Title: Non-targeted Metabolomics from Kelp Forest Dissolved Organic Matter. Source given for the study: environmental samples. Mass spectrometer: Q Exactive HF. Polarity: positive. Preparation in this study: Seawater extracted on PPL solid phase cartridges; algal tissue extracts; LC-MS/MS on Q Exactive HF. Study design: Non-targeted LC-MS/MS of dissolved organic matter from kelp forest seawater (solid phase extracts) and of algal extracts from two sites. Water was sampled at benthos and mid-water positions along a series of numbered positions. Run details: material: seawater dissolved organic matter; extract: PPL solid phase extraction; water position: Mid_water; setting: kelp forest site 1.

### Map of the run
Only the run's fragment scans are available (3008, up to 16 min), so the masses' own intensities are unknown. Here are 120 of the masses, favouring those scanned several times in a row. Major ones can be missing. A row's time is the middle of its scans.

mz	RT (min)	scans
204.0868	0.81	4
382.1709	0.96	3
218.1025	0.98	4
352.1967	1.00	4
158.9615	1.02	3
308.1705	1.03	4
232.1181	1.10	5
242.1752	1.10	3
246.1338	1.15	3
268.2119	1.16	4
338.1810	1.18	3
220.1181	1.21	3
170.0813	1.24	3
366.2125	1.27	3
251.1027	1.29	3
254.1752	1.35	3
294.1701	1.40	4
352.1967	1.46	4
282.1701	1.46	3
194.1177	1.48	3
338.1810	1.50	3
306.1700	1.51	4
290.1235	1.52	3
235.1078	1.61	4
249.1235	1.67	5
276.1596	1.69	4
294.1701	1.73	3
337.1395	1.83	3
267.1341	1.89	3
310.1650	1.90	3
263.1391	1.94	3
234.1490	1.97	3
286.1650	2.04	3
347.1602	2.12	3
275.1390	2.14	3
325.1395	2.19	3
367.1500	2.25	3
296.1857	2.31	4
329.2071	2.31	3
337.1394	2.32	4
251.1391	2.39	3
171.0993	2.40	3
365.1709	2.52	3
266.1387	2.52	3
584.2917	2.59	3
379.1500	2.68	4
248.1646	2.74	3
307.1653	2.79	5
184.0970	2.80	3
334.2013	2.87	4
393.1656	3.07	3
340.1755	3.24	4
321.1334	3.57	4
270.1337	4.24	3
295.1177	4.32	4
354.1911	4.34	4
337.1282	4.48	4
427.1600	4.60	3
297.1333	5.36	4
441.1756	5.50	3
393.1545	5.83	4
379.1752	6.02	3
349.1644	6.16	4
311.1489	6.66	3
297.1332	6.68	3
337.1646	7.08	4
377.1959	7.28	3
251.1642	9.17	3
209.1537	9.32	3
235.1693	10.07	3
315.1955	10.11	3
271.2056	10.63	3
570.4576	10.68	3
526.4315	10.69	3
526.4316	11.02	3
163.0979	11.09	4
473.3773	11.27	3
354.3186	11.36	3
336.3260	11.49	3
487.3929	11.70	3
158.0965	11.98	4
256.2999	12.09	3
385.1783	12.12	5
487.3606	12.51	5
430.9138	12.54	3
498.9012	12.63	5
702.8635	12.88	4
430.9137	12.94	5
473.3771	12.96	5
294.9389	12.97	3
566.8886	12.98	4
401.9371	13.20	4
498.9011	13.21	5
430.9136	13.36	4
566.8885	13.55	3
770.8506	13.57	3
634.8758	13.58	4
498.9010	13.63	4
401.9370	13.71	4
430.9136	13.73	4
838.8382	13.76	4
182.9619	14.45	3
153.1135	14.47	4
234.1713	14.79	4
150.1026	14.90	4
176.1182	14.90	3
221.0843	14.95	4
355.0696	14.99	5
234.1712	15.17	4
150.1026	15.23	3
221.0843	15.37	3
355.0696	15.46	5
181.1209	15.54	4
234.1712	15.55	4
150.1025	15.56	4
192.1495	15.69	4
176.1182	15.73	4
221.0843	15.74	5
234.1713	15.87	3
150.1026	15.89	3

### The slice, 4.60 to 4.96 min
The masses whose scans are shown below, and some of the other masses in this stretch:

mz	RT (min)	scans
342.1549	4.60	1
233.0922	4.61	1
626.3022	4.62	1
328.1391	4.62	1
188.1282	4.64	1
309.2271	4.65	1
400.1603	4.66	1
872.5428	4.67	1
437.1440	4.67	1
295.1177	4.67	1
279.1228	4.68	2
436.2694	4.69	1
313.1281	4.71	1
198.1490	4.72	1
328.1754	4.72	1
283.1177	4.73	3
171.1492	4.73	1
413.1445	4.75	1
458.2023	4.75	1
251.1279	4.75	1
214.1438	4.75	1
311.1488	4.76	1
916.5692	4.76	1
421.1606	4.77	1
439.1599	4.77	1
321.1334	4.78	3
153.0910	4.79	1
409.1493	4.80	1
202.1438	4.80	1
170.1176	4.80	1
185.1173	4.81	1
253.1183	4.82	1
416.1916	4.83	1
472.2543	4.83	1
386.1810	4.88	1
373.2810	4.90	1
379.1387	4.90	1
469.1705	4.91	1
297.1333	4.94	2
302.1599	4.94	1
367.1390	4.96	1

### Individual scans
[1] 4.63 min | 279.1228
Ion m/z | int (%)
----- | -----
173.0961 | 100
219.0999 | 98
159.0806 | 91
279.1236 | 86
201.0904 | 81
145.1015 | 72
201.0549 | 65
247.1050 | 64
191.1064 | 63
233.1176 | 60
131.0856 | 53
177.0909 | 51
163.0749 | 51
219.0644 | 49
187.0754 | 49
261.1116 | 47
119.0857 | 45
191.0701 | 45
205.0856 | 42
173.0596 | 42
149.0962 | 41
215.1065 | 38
Ion formula C15H19O5+; adduct and structure open.
Peak assignments: 119.0857 C9H11+ loss of C6H8O5; 131.0856 C10H11+ loss of C5H8O5; 145.1015 C11H13+ loss of C4H6O5; 149.0962 C10H13O+ loss of C5H6O4; 159.0806 C11H11O+ loss of C4H8O4; 163.0749 C10H11O2+ loss of C5H8O3; 173.0596 C11H9O2+ loss of C4H10O3; 173.0961 C12H13O+ loss of C3H6O4; 177.0909 C11H13O2+ loss of C4H6O3; 187.0754 C12H11O2+ loss of C3H8O3; 191.0701 C11H11O3+ loss of C4H8O2; 191.1064 C12H15O2+ loss of C3H4O3; 201.0549 C12H9O3+; 201.0904 C13H13O2+ loss of C2H6O3; 205.0856 C12H13O3+ loss of C3H6O2; 215.1065 C14H15O2+ loss of CH2O2 + H2O; 233.1176 C14H17O3+ loss of CH2O2; 279.1236 precursor

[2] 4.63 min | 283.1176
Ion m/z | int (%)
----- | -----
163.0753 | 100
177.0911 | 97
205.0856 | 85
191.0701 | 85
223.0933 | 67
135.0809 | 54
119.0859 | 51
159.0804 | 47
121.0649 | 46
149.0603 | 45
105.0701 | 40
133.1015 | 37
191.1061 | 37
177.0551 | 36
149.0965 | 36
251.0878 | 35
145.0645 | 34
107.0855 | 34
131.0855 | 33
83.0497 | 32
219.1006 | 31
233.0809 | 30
Ion C14H19O6+, likely [M+H]+ of C14H18O6; structure open.
Chance of each structure for C14H18O6 [M+H]+: CC1CCC2C(=O)C(=O)OC3OC4(C)CCC1C32OO4 0.37; CC1C(=O)OC2OC3(C)CCC4CC(=O)CC1C42OO3 0.05; other 0.58
Peak assignments: 83.0497 C5H7O+; 105.0701 C8H9+ loss of C6H10O6; 107.0855 C8H11+ loss of C6H8O6; 119.0859 C9H11+ loss of C5H8O6; 121.0649 C8H9O+ loss of C6H10O5; 131.0855 C10H11+ loss of C4H8O6; 133.1015 C10H13+ loss of C4H6O6; 135.0809 C9H11O+ loss of C5H8O5; 145.0645 C10H9O+ loss of C4H10O5; 149.0603 C9H9O2+ loss of C5H10O4; 149.0965 C10H13O+ loss of C4H6O5; 159.0804 C11H11O+ loss of C3H8O5; 163.0753 C10H11O2+ loss of C4H8O4; 177.0551 C10H9O3+ loss of C4H10O3; 177.0911 C11H13O2+ loss of C3H6O4; 191.0701 C11H11O3+ loss of C3H8O3; 191.1061 C12H15O2+ loss of C2H4O4; 205.0856 C12H13O3+ loss of C2H6O3; 233.0809 C13H13O4+

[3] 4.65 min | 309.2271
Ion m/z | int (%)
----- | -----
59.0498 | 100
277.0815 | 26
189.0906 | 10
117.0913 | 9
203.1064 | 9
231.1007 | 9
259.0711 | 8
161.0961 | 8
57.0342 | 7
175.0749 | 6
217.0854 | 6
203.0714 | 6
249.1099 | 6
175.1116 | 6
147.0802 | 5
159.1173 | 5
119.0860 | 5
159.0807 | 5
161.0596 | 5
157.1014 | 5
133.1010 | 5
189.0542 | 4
Ion C15H33O6+, likely [M+H]+ of C15H32O6; structure open.
Peak assignments: 57.0342 C3H5O+; 59.0498 C3H7O+; 117.0913 C6H13O2+ loss of C9H20O4; 119.0860 C9H11+; 133.1010 C10H13+; 147.0802 C10H11O+; 157.1014 C12H13+; 159.1173 C12H15+; 161.0961 C11H13O+

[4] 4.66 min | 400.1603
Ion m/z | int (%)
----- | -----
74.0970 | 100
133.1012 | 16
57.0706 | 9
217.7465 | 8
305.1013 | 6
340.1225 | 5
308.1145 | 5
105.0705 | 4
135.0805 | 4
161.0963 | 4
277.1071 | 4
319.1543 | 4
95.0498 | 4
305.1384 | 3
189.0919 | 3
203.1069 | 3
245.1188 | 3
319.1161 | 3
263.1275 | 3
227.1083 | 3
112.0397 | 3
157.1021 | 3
Tentative composition C18H26NO9+.
Peak assignments: 57.0706 C4H9+; 74.0970 C4H12N+; 105.0705 C8H9+; 133.1012 C10H13+; 135.0805 C9H11O+

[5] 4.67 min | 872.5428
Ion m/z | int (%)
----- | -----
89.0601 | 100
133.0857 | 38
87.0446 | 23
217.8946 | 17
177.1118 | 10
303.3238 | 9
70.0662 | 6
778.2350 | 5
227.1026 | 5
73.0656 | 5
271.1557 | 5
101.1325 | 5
[M+NH4]+ of C38H78O20, probably OCCOCCOCCOCCOCCOCCOCCOCCOCCOCCOCCOCCOCCOCCOCCOCCOCCOCCOCCO. Likely class: Organooxygen compounds.
Chance of each structure for C38H78O20 [M+NH4]+: OCCOCCOCCOCCOCCOCCOCCOCCOCCOCCOCCOCCOCCOCCOCCOCCOCCOCCOCCO 0.71; other 0.29
Peak assignments: 73.0656 C4H9O+; 87.0446 C4H7O2+; 89.0601 C4H9O2+ from *CCOCCO; 101.1325 C7H17+; 133.0857 C6H13O3+ from *CCOCCOCCO; 177.1118 C8H17O4+ from *CCOCCOCCOCCO

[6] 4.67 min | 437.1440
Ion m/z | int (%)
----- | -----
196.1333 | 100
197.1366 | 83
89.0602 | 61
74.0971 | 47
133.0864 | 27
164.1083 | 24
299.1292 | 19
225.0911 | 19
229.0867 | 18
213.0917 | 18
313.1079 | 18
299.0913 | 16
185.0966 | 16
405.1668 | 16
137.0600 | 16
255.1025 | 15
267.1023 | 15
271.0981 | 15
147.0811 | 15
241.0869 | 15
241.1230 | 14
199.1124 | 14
By mass alone: 137.0600 C8H9O2+, 133.0864 C6H13O3+, 89.0602 C4H9O2+. Often a marker: 133.0864 (polyethylene glycol unit), 89.0602 (polyethylene glycol unit); isomers are possible. Formula: undetermined. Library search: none.

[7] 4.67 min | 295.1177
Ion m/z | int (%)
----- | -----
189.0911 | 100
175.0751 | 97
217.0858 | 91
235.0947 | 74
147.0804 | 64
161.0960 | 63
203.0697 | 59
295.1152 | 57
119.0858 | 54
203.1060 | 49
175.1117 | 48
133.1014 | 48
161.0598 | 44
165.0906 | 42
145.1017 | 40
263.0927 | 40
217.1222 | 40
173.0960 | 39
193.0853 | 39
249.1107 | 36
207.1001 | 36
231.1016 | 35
Ion C15H19O6+, likely [M+H]+ of C15H18O6; structure open.
Peak assignments: 119.0858 C9H11+ loss of C6H8O6; 133.1014 C10H13+ loss of C5H6O6; 145.1017 C11H13+ loss of C4H6O6; 147.0804 C10H11O+ loss of C5H8O5; 161.0598 C10H9O2+ loss of C5H10O4; 161.0960 C11H13O+ loss of C4H6O5; 165.0906 C10H13O2+ loss of C5H6O4; 173.0960 C12H13O+ loss of C3H6O5; 175.0751 C11H11O2+ loss of C4H8O4; 175.1117 C12H15O+ loss of C3H4O5; 189.0911 C12H13O2+ loss of C3H6O4; 203.0697 C12H11O3+ loss of C3H8O3; 217.0858 C13H13O3+ loss of C2H6O3; 217.1222 C14H17O2+ loss of CH2O4; 231.1016 C14H15O3+ loss of CH2O2 + H2O; 263.0927 C14H15O5+ loss of CH4O; 295.1152 precursor

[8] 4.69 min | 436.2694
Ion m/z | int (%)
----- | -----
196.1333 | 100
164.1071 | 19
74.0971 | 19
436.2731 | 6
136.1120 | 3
Ranked ion formulas (unconfirmed): C24H38NO6+ 0.71. Assuming C24H38NO6+: assigned ions: 196.1333 C11H18NO2+, 164.1071 C10H14NO+. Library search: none.

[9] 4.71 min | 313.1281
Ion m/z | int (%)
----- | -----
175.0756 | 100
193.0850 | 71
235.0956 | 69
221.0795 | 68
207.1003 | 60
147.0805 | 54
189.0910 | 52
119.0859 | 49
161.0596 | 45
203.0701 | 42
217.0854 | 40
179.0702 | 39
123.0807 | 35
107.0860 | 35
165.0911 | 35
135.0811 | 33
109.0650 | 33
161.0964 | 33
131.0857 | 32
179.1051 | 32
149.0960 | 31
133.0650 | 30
Ion C15H21O7+, likely [M+H]+ of C15H20O7; structure open.
Peak assignments: 107.0860 C8H11+; 109.0650 C7H9O+; 119.0859 C9H11+ loss of C6H10O7; 123.0807 C8H11O+ loss of C7H10O6; 131.0857 C10H11+ loss of C5H10O7; 133.0650 C9H9O+ loss of C6H12O6; 135.0811 C9H11O+ loss of C6H10O6; 147.0805 C10H11O+ loss of C5H10O6; 149.0960 C10H13O+ loss of C5H8O6; 161.0596 C10H9O2+ loss of C5H12O5; 161.0964 C11H13O+ loss of C4H8O6; 165.0911 C10H13O2+ loss of C5H8O5; 175.0756 C11H11O2+ loss of C4H10O5; 179.0702 C10H11O3+ loss of C5H10O4; 189.0910 C12H13O2+ loss of C3H8O5; 203.0701 C12H11O3+; 217.0854 C13H13O3+

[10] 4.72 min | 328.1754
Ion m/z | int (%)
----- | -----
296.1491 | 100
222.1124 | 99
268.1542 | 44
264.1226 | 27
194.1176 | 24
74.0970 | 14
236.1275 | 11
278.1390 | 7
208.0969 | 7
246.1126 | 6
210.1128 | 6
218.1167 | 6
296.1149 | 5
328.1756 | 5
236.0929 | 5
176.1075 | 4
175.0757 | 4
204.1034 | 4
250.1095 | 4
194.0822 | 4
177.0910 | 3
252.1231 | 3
Ion C16H26NO6+, likely [M+H]+ of C16H25NO6; structure open.
Peak assignments: 74.0970 C4H12N+; 175.0757 C11H11O2+; 176.1075 C11H14NO+ loss of C5H12O5; 194.1176 C11H16NO2+ loss of C5H10O4; 208.0969 C11H14NO3+ loss of C5H12O3; 210.1128 C11H16NO3+ loss of C5H10O3; 222.1124 C12H16NO3+ loss of C4H10O3; 246.1126 C14H16NO3+; 264.1226 C14H18NO4+; 268.1542 C14H22NO4+ loss of C2H4O2; 278.1390 C15H20NO4+; 296.1491 C15H22NO5+ loss of CH4O; 328.1756 precursor

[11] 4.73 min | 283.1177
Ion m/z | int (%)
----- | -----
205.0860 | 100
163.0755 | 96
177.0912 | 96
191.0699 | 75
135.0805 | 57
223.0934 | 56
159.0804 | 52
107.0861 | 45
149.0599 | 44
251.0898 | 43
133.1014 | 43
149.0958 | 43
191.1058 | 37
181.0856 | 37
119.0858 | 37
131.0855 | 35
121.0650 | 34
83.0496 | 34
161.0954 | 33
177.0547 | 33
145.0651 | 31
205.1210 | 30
Ion formula C14H19O6+; adduct and structure open.
Peak assignments: 83.0496 C5H7O+; 107.0861 C8H11+ loss of C6H8O6; 119.0858 C9H11+ loss of C5H8O6; 121.0650 C8H9O+ loss of C6H10O5; 131.0855 C10H11+ loss of C4H8O6; 133.1014 C10H13+ loss of C4H6O6; 135.0805 C9H11O+ loss of C5H8O5; 145.0651 C10H9O+ loss of C4H10O5; 149.0599 C9H9O2+ loss of C5H10O4; 149.0958 C10H13O+ loss of C4H6O5; 159.0804 C11H11O+ loss of C3H8O5; 163.0755 C10H11O2+ loss of C4H8O4; 177.0547 C10H9O3+ loss of C4H10O3; 177.0912 C11H13O2+ loss of C3H6O4; 181.0856 C10H13O3+ loss of C4H6O3; 191.0699 C11H11O3+ loss of C3H8O3; 205.0860 C12H13O3+ loss of C2H6O3

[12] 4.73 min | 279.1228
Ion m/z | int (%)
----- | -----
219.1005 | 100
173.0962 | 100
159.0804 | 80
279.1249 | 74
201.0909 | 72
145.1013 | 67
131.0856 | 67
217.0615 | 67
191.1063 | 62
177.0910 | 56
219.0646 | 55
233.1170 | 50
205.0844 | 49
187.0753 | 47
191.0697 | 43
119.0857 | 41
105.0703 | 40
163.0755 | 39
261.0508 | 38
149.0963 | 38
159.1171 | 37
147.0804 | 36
Precursor loses CH2O2 to 233.1170, C5H8O4 to 147.0804. By mass alone: 159.1171 C12H15+, 159.0804 C11H11O+, 149.0963 C10H13O+, 147.0804 C10H11O+, 145.1013 C11H13+, 131.0856 C10H11+, 119.0857 C9H11+, 105.0703 C8H9+. Formula: undetermined. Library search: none.

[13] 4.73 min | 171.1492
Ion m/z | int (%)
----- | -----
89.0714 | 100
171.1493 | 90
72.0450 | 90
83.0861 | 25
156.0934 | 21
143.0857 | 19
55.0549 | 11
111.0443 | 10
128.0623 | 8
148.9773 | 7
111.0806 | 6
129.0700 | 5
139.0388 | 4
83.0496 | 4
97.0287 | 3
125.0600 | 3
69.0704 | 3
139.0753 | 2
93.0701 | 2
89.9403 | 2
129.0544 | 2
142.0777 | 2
Ion C9H19N2O+, likely [M+H]+ of C9H18N2O; structure open.
Chance of each structure for C9H18N2O [M+H]+: 3-Cyclohexyl-1,1-dimethylurea, CN(C)C(=O)NC1CCCCC1 0.24; other 0.76
Peak assignments: 55.0549 C4H7+ loss of C5H12N2O; 72.0450 C3H6NO+ loss of C6H13N; 83.0861 C6H11+ loss of C3H8N2O; 89.0714 C3H9N2O+ loss of C6H10; 111.0806 C7H11O+ loss of C2H8N2; 171.1493 precursor

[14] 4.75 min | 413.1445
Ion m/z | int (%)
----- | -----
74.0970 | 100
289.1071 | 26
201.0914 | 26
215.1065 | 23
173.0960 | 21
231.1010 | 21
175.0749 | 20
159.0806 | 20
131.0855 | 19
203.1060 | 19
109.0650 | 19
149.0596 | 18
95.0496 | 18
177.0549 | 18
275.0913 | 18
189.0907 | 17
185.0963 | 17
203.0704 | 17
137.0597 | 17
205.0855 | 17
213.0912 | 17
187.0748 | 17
Tentative composition C19H25O10+.
Peak assignments: 95.0496 C6H7O+; 109.0650 C7H9O+; 131.0855 C10H11+; 137.0597 C8H9O2+; 149.0596 C9H9O2+; 159.0806 C11H11O+; 173.0960 C12H13O+; 175.0749 C11H11O2+; 177.0549 C10H9O3+; 185.0963 C13H13O+; 187.0748 C12H11O2+; 189.0907 C12H13O2+; 201.0914 C13H13O2+; 203.0704 C12H11O3+; 205.0855 C12H13O3+; 213.0912 C14H13O2+; 215.1065 C14H15O2+ loss of C5H10O8; 231.1010 C14H15O3+ loss of C5H10O7; 275.0913 C15H15O5+ loss of C4H10O5; 289.1071 C16H17O5+ loss of C3H8O5

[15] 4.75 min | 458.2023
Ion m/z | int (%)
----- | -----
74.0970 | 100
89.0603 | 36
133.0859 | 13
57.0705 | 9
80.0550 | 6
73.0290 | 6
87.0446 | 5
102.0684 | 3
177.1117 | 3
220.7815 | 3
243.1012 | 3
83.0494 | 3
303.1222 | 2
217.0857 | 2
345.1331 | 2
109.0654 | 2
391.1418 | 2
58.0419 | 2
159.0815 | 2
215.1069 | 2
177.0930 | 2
By mass alone: 133.0859 C6H13O3+, 89.0603 C4H9O2+, 87.0446 C4H7O2+, 73.0290 C3H5O2+. Often a marker: 89.0603 (polyethylene glycol unit); isomers are possible. Formula: undetermined. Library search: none.

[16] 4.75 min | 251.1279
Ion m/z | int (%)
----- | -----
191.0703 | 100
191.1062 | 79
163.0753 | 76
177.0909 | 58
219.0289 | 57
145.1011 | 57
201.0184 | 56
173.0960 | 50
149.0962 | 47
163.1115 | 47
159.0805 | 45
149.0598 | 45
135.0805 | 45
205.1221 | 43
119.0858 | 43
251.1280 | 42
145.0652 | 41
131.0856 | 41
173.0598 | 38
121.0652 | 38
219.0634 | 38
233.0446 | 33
Ion C14H19O4+, likely [M+H]+ of C14H18O4; structure open.
Peak assignments: 119.0858 C9H11+ loss of C5H8O4; 121.0652 C8H9O+ loss of C6H10O3; 131.0856 C10H11+ loss of C4H8O4; 135.0805 C9H11O+ loss of C5H8O3; 145.0652 C10H9O+ loss of C4H10O3; 145.1011 C11H13+ loss of C3H6O4; 149.0598 C9H9O2+ loss of C5H10O2; 149.0962 C10H13O+ loss of C4H6O3; 159.0805 C11H11O+ loss of C3H8O3; 163.0753 C10H11O2+ loss of C4H8O2; 163.1115 C11H15O+ loss of C3H4O3; 173.0598 C11H9O2+; 173.0960 C12H13O+ loss of C2H6O3; 177.0909 C11H13O2+ loss of C3H6O2; 191.0703 C11H11O3+ loss of C3H8O; 191.1062 C12H15O2+ loss of C2H4O2; 205.1221 C13H17O2+ loss of CH2O2; 251.1280 precursor

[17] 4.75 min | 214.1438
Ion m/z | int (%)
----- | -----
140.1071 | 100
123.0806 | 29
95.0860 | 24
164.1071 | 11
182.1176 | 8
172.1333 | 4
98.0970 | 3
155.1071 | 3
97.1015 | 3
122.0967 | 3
Ion formula C11H20NO3+; adduct and structure open.
Peak assignments: 95.0860 C7H11+ loss of C4H9NO3; 123.0806 C8H11O+ loss of C3H9NO2; 140.1071 C8H14NO+ loss of C3H6O2; 164.1071 C10H14NO+; 182.1176 C10H16NO2+ loss of CH4O

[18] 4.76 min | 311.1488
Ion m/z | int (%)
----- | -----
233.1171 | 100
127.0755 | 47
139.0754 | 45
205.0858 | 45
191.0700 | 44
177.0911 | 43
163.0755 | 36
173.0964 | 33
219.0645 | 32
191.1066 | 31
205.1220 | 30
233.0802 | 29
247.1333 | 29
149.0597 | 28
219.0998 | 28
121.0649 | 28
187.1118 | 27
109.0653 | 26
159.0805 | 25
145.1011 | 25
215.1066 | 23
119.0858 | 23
Ion C16H23O6+, likely [M+H]+ of C16H22O6; structure open.
Peak assignments: 109.0653 C7H9O+; 119.0858 C9H11+ loss of C7H12O6; 121.0649 C8H9O+ loss of C8H14O5; 127.0755 C7H11O2+ loss of C9H12O4; 139.0754 C8H11O2+ loss of C8H12O4; 145.1011 C11H13+ loss of C5H10O6; 149.0597 C9H9O2+ loss of C7H14O4; 159.0805 C11H11O+ loss of C5H12O5; 163.0755 C10H11O2+ loss of C6H12O4; 173.0964 C12H13O+ loss of C4H10O5; 177.0911 C11H13O2+ loss of C5H10O4; 187.1118 C13H15O+ loss of C3H8O5; 191.0700 C11H11O3+ loss of C5H12O3; 191.1066 C12H15O2+ loss of C4H8O4; 205.0858 C12H13O3+ loss of C4H10O3; 205.1220 C13H17O2+ loss of C3H6O4; 215.1066 C14H15O2+; 233.1171 C14H17O3+ loss of C2H6O3; 247.1333 C15H19O3+ loss of CH2O2 + H2O

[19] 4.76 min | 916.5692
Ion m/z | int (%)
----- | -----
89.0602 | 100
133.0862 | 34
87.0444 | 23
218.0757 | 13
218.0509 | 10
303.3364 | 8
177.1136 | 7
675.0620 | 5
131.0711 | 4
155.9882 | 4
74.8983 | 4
[M+NH4]+ of C40H82O21, probably OCCOCCOCCOCCOCCOCCOCCOCCOCCOCCOCCOCCOCCOCCOCCOCCOCCOCCOCCOCCO.
Chance of each structure for C40H82O21 [M+NH4]+: OCCOCCOCCOCCOCCOCCOCCOCCOCCOCCOCCOCCOCCOCCOCCOCCOCCOCCOCCOCCO 0.75; other 0.25
Peak assignments: 87.0444 C4H7O2+; 89.0602 C4H9O2+ from *CCOCCO; 131.0711 C6H11O3+; 133.0862 C6H13O3+ from *CCOCCOCCO; 218.0509 C4H12NO9+

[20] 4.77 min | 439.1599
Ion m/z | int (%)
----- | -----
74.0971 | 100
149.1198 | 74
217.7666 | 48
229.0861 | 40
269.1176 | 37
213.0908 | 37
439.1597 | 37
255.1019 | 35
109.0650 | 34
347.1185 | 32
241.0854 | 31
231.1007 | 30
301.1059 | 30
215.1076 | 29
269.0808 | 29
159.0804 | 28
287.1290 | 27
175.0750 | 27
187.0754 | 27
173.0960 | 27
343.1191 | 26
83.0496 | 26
Tentative composition C21H27O10+.
Peak assignments: 83.0496 C5H7O+; 109.0650 C7H9O+; 159.0804 C11H11O+; 173.0960 C12H13O+; 175.0750 C11H11O2+; 187.0754 C12H11O2+; 213.0908 C14H13O2+; 215.1076 C14H15O2+; 229.0861 C14H13O3+; 241.0854 C15H13O3+ loss of C6H14O7; 255.1019 C16H15O3+ loss of C5H12O7; 269.1176 C17H17O3+ loss of C4H10O7; 287.1290 C17H19O4+ loss of C4H8O6; 343.1191 C19H19O6+; 439.1597 precursor

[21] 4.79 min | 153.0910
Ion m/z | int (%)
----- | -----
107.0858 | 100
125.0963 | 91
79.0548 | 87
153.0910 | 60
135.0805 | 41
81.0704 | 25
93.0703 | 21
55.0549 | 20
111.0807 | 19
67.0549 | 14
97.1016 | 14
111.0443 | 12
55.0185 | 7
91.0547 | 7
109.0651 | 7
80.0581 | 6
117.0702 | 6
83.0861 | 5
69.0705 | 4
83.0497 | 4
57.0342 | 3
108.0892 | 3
Ion formula C9H13O2+; adduct and structure open. May be an in-source fragment.
Peak assignments: 55.0185 C3H3O+ loss of C6H10O; 55.0549 C4H7+ loss of C5H6O2; 67.0549 C5H7+ loss of C4H6O2; 69.0705 C5H9+ loss of C4H4O2; 79.0548 C6H7+ loss of C3H6O2; 81.0704 C6H9+ loss of C3H4O2; 83.0497 C5H7O+ loss of C4H6O; 83.0861 C6H11+ loss of C3H2O2; 91.0547 C7H7+ loss of C2H6O2; 93.0703 C7H9+ loss of C2H4O2; 97.1016 C7H13+ loss of C2O2; 107.0858 C8H11+ loss of CH2O2; 109.0651 C7H9O+ loss of C2H4O; 111.0443 C6H7O2+ loss of C3H6; 111.0807 C7H11O+ loss of C2H2O; 117.0702 C9H9+ loss of 2 H2O; 125.0963 C8H13O+ loss of CO; 135.0805 C9H11O+ loss of H2O; 153.0910 precursor

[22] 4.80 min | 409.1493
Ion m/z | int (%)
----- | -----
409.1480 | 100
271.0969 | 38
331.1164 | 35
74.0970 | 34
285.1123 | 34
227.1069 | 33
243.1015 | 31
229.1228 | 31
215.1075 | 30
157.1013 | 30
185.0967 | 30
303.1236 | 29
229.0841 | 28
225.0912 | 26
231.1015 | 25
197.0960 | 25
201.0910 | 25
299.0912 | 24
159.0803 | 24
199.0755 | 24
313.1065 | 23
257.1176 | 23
Ion C20H25O9+, likely [M+H]+ of C20H24O9; structure open.
Peak assignments: 157.1013 C12H13+; 159.0803 C11H11O+; 185.0967 C13H13O+; 197.0960 C14H13O+; 199.0755 C13H11O2+; 201.0910 C13H13O2+; 215.1075 C14H15O2+ loss of C6H10O7; 225.0912 C15H13O2+ loss of C5H12O7; 227.1069 C15H15O2+ loss of C5H10O7; 229.1228 C15H17O2+ loss of C5H8O7; 231.1015 C14H15O3+ loss of C6H10O6; 243.1015 C15H15O3+ loss of C5H10O6; 257.1176 C16H17O3+ loss of C4H8O6; 271.0969 C16H15O4+ loss of C4H10O5; 285.1123 C17H17O4+ loss of C3H8O5; 299.0912 C17H15O5+; 303.1236 C17H19O5+ loss of C3H6O4; 409.1480 precursor

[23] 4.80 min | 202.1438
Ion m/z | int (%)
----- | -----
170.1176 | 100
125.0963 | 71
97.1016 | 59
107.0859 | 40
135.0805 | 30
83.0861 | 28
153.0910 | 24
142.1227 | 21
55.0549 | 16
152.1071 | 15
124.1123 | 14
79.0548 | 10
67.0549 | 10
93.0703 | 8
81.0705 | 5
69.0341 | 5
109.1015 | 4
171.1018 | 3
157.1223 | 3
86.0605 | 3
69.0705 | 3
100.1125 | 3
Ion C10H20NO3+, likely [M+H]+ of C10H19NO3; structure open. Likely class: Fatty Acyls.
Chance of each structure for C10H19NO3 [M+H]+: methyl 9-amino-9-oxononanoate, COC(=O)CCCCCCCC(N)=O 0.42; 10-amino-10-oxodecanoic acid, NC(=O)CCCCCCCCC(=O)O 0.03; 8-amino-3,6-dimethyl-8-oxooctanoic acid, CC(CCC(C)CC(=O)O)CC(N)=O 0.03; other 0.52
Peak assignments: 55.0549 C4H7+ loss of C6H13NO3; 67.0549 C5H7+ loss of C5H13NO3; 69.0341 C4H5O+ loss of C6H15NO2; 79.0548 C6H7+; 81.0705 C6H9+ loss of C4H11NO3; 83.0861 C6H11+ loss of C4H9NO3; 93.0703 C7H9+; 97.1016 C7H13+ loss of C3H7NO3; 107.0859 C8H11+; 124.1123 C8H14N+ loss of C2H6O3; 125.0963 C8H13O+ loss of C2H7NO2; 135.0805 C9H11O+; 142.1227 C8H16NO+ loss of C2H4O2; 152.1071 C9H14NO+; 153.0910 C9H13O2+; 170.1176 C9H16NO2+ loss of CH4O

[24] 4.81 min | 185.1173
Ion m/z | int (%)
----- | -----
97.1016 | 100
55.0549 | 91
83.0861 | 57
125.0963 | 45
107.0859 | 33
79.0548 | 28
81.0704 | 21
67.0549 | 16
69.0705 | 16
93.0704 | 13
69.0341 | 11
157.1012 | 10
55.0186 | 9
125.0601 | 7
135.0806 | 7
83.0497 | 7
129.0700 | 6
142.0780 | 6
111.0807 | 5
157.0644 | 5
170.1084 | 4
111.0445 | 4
Ion formula C10H17O3+; adduct and structure open.
Peak assignments: 55.0186 C3H3O+ loss of C7H14O2; 55.0549 C4H7+ loss of C6H10O3; 67.0549 C5H7+ loss of C5H10O3; 69.0341 C4H5O+ loss of C6H12O2; 69.0705 C5H9+ loss of C5H8O3; 79.0548 C6H7+ loss of C4H10O3; 81.0704 C6H9+ loss of C4H8O3; 83.0497 C5H7O+ loss of C5H10O2; 83.0861 C6H11+ loss of C4H6O3; 93.0704 C7H9+ loss of C3H8O3; 97.1016 C7H13+ loss of C3H4O3; 107.0859 C8H11+ loss of C2H6O3; 111.0807 C7H11O+ loss of C3H6O2; 125.0601 C7H9O2+ loss of C3H8O; 125.0963 C8H13O+ loss of C2H4O2; 135.0806 C9H11O+

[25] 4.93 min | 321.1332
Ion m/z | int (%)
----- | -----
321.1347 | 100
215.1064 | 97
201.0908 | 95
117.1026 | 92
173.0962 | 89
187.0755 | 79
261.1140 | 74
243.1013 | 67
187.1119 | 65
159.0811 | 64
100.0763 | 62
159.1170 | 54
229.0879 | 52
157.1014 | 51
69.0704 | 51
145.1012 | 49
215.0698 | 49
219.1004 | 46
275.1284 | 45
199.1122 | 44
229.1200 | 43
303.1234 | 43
Ion formula C17H21O6+; adduct and structure open.
Peak assignments: 69.0704 C5H9+; 145.1012 C11H13+ loss of C6H8O6; 157.1014 C12H13+ loss of C5H8O6; 159.0811 C11H11O+ loss of C6H10O5; 159.1170 C12H15+ loss of C5H6O6; 173.0962 C12H13O+ loss of C5H8O5; 187.0755 C12H11O2+ loss of C5H10O4; 187.1119 C13H15O+ loss of C4H6O5; 199.1122 C14H15O+ loss of C3H6O5; 201.0908 C13H13O2+ loss of C4H8O4; 215.0698 C13H11O3+ loss of C4H10O3; 215.1064 C14H15O2+ loss of C3H6O4; 243.1013 C15H15O3+ loss of C2H6O3; 275.1284 C16H19O4+ loss of CH2O2; 303.1234 C17H19O5+ loss of H2O; 321.1347 precursor

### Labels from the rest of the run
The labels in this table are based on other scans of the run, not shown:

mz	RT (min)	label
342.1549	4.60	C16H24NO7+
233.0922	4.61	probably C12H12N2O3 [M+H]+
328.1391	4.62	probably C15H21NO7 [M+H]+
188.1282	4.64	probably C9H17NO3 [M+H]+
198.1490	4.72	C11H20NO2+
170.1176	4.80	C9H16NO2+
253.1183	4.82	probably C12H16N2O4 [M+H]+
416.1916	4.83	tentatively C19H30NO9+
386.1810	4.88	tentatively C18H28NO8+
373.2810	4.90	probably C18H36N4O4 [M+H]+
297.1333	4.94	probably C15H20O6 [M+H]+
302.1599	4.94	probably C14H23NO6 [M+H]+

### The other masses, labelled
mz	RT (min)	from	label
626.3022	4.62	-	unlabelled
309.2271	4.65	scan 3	probably C15H32O6 [M+H]+
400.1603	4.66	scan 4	tentatively C18H26NO9+
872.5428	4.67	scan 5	likely OCCOCCOCCOCCOCCOCCOCCOCCOCCOCCOCCOCCOCCOCCOCCOCCOCCOCCOCCO, C38H78O20 [M+NH4]+, usually a lab contaminant
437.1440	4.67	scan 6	unlabelled
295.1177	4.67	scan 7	probably C15H18O6 [M+H]+
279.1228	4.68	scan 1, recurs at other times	C15H19O5+ (perhaps background, or a peak's tail)
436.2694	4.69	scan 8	unlabelled
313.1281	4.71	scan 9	probably C15H20O7 [M+H]+
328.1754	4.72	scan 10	probably C16H25NO6 [M+H]+
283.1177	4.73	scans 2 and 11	probably C14H18O6 [M+H]+
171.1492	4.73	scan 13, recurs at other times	probably C9H18N2O [M+H]+ (perhaps background, or a peak's tail)
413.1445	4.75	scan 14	tentatively C19H25O10+
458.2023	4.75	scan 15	unlabelled
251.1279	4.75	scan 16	probably C14H18O4 [M+H]+
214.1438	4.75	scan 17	C11H20NO3+
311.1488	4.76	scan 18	probably C16H22O6 [M+H]+
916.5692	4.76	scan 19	likely OCCOCCOCCOCCOCCOCCOCCOCCOCCOCCOCCOCCOCCOCCOCCOCCOCCOCCOCCOCCO, C40H82O21 [M+NH4]+, usually a lab contaminant
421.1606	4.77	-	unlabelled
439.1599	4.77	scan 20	tentatively C21H27O10+
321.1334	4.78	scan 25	C17H21O6+
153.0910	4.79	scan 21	C9H13O2+
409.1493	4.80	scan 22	probably C20H24O9 [M+H]+
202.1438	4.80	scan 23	probably C10H19NO3 [M+H]+
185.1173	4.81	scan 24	C10H17O3+
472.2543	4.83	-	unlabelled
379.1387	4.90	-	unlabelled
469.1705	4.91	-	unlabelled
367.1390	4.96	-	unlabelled